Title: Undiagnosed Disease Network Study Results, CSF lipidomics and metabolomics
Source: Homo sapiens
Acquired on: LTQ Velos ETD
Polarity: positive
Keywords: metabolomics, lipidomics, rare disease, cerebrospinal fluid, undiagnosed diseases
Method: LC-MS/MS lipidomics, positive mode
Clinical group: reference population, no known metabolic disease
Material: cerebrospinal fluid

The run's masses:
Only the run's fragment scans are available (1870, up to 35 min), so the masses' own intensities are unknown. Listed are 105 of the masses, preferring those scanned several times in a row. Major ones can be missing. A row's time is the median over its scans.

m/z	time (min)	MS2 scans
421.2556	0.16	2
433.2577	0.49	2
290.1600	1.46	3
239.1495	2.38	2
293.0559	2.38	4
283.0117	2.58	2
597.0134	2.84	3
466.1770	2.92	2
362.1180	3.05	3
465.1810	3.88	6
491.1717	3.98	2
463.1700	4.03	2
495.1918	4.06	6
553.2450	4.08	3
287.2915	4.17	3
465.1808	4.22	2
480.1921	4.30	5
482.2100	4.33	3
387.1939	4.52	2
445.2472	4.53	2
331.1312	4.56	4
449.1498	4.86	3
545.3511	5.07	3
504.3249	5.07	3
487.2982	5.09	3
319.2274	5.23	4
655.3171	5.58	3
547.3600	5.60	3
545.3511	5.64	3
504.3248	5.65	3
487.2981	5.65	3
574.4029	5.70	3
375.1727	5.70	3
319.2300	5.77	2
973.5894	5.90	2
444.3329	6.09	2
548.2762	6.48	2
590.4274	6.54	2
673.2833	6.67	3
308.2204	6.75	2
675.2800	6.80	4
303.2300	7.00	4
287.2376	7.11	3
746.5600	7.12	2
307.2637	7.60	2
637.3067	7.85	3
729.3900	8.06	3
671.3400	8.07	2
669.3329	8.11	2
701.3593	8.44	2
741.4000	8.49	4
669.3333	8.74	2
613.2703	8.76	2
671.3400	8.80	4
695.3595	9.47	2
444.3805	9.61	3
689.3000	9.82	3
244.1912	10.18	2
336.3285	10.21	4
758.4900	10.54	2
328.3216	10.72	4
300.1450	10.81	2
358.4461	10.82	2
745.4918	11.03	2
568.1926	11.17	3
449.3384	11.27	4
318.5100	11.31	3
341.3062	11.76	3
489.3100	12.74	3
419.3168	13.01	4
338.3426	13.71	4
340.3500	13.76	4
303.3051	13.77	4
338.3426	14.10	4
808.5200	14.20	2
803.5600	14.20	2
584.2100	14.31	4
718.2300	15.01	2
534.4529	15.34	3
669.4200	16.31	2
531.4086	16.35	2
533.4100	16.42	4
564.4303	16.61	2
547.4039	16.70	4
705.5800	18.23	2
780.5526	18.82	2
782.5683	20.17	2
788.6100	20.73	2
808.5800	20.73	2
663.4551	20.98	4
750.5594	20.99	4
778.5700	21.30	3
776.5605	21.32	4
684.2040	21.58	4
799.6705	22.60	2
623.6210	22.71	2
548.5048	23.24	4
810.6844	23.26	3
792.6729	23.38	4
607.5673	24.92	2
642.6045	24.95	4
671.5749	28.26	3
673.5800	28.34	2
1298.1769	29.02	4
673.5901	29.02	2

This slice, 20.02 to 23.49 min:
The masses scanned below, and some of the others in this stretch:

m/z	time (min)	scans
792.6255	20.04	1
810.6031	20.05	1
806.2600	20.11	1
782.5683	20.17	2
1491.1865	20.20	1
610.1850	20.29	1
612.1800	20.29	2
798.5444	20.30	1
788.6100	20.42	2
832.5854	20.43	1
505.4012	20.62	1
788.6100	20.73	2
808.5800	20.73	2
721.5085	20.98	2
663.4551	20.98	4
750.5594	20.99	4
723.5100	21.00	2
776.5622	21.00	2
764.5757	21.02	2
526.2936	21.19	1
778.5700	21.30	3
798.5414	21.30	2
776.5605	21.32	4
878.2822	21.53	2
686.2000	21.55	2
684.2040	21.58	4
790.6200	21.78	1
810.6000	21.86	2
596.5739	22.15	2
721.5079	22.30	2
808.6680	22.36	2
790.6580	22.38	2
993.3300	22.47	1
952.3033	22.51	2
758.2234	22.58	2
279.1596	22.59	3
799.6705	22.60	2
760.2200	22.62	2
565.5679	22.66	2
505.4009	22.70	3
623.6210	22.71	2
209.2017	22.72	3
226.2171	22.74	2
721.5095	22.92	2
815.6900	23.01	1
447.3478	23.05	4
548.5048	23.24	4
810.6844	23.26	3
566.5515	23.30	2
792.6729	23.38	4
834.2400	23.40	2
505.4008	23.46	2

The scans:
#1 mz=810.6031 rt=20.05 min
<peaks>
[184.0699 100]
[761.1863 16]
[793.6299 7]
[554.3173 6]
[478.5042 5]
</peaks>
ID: Composition C46H85NO8P+; not identified further.

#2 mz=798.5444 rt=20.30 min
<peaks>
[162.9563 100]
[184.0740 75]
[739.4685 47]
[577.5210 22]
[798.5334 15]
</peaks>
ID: Ion C42H82KNO8P+, likely [M+K]+ of C42H82NO8P; structure open. Class: Glycerophospholipids.
Annotated peaks: 162.9563 C2H5KO4P+; 577.5210 C37H69O4+; 739.4685 C39H73KO8P+ (loss of C3H9N); 798.5334 C42H82KNO8P+ (precursor)

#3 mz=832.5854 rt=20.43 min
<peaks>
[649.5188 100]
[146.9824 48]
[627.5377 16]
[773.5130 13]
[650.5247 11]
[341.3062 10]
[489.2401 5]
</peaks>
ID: Tentatively the lipid PC 38:4 (C46H84NO8P, [M+Na]+).
Annotated peaks: 146.9824 C2H5NaO4P+; 341.3062 C21H41O3+; 489.2401 C25H39NaO6P+; 627.5377 C41H71O4+; 773.5130 C43H75NaO8P+ (loss of C3H9N)

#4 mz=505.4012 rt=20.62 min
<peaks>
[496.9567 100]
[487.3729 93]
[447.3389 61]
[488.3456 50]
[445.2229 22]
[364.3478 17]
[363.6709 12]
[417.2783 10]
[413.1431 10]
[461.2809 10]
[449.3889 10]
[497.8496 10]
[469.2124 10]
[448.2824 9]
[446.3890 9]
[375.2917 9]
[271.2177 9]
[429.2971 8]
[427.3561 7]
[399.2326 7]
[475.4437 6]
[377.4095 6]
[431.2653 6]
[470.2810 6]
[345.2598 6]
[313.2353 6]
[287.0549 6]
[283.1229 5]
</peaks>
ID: Tentative composition C30H53N2O4+. A better scan would help confirm this.

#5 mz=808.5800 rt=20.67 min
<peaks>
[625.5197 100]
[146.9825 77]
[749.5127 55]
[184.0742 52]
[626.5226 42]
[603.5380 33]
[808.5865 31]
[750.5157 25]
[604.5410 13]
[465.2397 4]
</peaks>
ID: Composition C44H84NNaO8P+; not identified further. Class: Glycerophospholipids.
Annotated peaks: 146.9825 C2H5NaO4P+; 465.2397 C23H39NaO6P+; 749.5127 C41H75NaO8P+ (loss of C3H9N); 808.5865 C44H84NNaO8P+ (precursor)

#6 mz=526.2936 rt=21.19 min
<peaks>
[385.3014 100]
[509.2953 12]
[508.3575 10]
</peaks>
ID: Tentative formulas, best first: C27H45NO7P+ 0.24. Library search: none.

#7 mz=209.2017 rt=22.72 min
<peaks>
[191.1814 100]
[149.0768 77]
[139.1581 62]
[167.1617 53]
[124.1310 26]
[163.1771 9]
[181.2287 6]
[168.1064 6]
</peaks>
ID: Composition C13H25N2+; not identified further. A better scan would help confirm this.

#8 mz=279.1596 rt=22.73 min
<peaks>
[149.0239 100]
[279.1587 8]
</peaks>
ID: Ion C16H23O4+, likely [M+H]+ of C16H22O4; structure open.
Candidates for C16H22O4 [M+H]+, with the chance of each: Dibutyl phthalate, CCCCOC(=O)c1ccccc1C(=O)OCCCC 34%; Diisobutyl phthalate, CC(C)COC(=O)c1ccccc1C(=O)OCC(C)C 5%; Octyl hydrogen phthalate, CCCCCCCCOC(=O)c1ccccc1C(=O)O 5%; other 56%
Annotated peaks: 149.0239 C8H5O3+; 279.1587 C16H23O4+ (precursor)

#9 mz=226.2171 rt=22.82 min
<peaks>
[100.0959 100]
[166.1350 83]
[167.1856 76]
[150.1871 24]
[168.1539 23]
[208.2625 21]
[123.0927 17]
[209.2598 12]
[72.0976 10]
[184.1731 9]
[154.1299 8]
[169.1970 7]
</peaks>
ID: Tentative composition C14H28NO+. A better scan would help confirm this.

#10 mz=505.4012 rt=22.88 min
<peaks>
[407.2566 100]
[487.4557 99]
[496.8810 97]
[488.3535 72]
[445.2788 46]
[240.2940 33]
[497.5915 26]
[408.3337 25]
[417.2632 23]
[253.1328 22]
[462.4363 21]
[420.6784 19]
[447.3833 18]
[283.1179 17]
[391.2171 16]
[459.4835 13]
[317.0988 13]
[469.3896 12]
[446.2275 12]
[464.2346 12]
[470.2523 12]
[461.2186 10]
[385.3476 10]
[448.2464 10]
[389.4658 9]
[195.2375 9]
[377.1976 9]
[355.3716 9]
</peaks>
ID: Tentative composition C30H53N2O4+. A better scan would help confirm this.

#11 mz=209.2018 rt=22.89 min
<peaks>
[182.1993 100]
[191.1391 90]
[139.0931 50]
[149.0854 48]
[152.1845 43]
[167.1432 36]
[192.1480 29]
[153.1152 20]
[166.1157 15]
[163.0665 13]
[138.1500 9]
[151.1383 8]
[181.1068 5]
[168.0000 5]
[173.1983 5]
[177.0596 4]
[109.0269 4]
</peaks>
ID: Composition C13H25N2+; not identified further. A better scan would help confirm this.

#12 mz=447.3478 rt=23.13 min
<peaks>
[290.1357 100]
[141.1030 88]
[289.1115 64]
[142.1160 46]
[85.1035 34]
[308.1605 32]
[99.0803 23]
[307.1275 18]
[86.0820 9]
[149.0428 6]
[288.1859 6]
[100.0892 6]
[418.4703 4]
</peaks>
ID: Tentative composition C28H47O4+. Some main peaks are unassigned, so the spectrum may be mixed.

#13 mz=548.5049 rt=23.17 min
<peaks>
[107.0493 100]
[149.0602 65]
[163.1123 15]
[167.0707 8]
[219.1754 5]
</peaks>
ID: [M+NH4]+ of C35H62O3; probably Irganox 1076, CCCCCCCCCCCCCCCCCCOC(=O)CCc1cc(C(C)(C)C)c(O)c(C(C)(C)C)c1 or a near isomer. Class: Fatty Acyls.
Annotated peaks: 107.0493 C7H7O+; 149.0602 C9H9O2+; 163.1123 C11H15O+; 167.0707 C9H11O3+; 219.1754 C15H23O+

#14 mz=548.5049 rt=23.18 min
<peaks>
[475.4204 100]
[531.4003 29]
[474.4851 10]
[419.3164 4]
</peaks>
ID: Composition C35H66NO3+; not identified further. A better scan would help confirm this. Some main peaks are unassigned, so the spectrum may be mixed.

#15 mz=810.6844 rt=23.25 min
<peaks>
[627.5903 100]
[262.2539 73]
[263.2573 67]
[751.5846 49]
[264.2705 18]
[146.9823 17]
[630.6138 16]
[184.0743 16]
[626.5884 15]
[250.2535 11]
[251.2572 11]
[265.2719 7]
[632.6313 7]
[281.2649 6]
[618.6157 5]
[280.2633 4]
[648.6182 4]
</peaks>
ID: Composition C48H92NO8+; not identified further.

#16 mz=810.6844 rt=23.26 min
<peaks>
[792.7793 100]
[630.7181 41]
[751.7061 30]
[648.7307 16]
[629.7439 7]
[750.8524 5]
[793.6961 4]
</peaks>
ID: Composition C48H92NO8+; not identified further. A better scan would help confirm this. Some main peaks are unassigned, so the spectrum may be mixed.

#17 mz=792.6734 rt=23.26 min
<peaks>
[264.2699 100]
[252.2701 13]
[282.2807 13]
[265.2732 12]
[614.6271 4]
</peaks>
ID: Likely the lipid HexCer 42:2;O2 (C48H91NO8, [M+H-H2O]+).
Annotated peaks: 264.2699 C18H34N+; 282.2807 C18H36NO+

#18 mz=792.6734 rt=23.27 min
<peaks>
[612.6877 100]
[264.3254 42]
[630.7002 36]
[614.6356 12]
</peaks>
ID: Composition C48H90NO7+; not identified further. A better scan would help confirm this. Some main peaks are unassigned, so the spectrum may be mixed.

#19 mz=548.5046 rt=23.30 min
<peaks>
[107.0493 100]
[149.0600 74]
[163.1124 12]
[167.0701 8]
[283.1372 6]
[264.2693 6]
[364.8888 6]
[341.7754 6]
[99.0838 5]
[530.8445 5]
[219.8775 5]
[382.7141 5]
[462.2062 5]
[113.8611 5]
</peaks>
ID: [M+NH4]+ of C35H62O3; probably Irganox 1076, CCCCCCCCCCCCCCCCCCOC(=O)CCc1cc(C(C)(C)C)c(O)c(C(C)(C)C)c1 or a near isomer. Class: Fatty Acyls.
Annotated peaks: 107.0493 C7H7O+; 149.0600 C9H9O2+; 163.1124 C11H15O+; 167.0701 C9H11O3+; 264.2693 C18H34N+

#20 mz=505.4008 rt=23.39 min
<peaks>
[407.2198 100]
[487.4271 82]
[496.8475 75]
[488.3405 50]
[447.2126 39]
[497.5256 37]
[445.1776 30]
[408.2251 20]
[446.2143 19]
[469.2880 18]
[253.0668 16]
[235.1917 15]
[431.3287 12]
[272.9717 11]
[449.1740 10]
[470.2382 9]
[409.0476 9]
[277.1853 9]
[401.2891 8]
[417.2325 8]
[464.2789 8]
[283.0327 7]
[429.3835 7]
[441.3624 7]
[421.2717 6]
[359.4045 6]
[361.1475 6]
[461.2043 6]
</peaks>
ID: Tentative composition C30H53N2O4+. A better scan would help confirm this. Some main peaks are unassigned, so the spectrum may be mixed.

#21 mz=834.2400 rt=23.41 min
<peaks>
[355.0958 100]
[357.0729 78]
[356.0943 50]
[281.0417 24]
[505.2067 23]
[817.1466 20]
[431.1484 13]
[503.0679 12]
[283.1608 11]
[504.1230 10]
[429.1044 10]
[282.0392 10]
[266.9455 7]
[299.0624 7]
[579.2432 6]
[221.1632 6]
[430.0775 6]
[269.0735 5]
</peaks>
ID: Reads as siloxane background ion. A better scan would help confirm this.

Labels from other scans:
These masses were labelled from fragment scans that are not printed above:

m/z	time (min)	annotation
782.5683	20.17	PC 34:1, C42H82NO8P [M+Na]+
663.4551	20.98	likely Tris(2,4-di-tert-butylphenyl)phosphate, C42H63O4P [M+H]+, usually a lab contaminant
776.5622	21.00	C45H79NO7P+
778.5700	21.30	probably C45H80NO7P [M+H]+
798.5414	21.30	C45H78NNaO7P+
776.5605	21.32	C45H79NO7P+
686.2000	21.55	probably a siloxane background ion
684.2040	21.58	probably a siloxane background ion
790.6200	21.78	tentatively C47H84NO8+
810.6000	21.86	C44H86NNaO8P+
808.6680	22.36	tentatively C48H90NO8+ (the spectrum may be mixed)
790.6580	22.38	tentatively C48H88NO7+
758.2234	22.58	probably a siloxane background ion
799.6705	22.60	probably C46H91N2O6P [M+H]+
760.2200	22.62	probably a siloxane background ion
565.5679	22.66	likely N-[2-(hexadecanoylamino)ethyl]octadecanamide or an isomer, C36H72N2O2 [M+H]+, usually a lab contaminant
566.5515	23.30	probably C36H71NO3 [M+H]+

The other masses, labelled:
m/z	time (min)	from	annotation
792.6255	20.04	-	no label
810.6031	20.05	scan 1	probably C46H85NO8P+
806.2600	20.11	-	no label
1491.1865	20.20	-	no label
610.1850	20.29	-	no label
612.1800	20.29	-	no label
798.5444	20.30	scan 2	probably C42H82NO8P [M+K]+
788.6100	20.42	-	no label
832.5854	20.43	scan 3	tentatively PC 38:4, C46H84NO8P [M+Na]+
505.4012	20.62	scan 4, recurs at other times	tentatively C30H53N2O4+ (perhaps background, or a peak's tail)
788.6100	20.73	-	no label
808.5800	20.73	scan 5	C44H84NNaO8P+
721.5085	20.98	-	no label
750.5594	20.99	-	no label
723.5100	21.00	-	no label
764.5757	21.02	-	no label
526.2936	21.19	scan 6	no label
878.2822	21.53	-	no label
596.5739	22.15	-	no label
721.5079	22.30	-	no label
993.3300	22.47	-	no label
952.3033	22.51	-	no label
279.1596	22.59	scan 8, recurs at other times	probably C16H22O4 [M+H]+ (perhaps background, or a peak's tail)
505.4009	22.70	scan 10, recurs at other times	tentatively C30H53N2O4+ (perhaps background, or a peak's tail)
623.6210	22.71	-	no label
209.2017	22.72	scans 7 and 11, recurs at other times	probably C13H25N2+ (perhaps background, or a peak's tail)
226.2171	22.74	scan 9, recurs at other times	tentatively C14H28NO+ (perhaps background, or a peak's tail)
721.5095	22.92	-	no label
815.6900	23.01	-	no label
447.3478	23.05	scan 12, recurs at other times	tentatively C28H47O4+ (the spectrum may be mixed) (perhaps background, or a peak's tail)
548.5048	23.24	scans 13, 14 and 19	likely Irganox 1076 or an isomer, C35H62O3 [M+NH4]+, usually a lab contaminant
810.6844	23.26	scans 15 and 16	probably C48H92NO8+
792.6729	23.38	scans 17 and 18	likely HexCer 42:2;O2, C48H91NO8 [M+H-H2O]+
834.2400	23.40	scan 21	probably a siloxane background ion
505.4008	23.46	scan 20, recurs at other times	tentatively C30H53N2O4+ (the spectrum may be mixed) (perhaps background, or a peak's tail)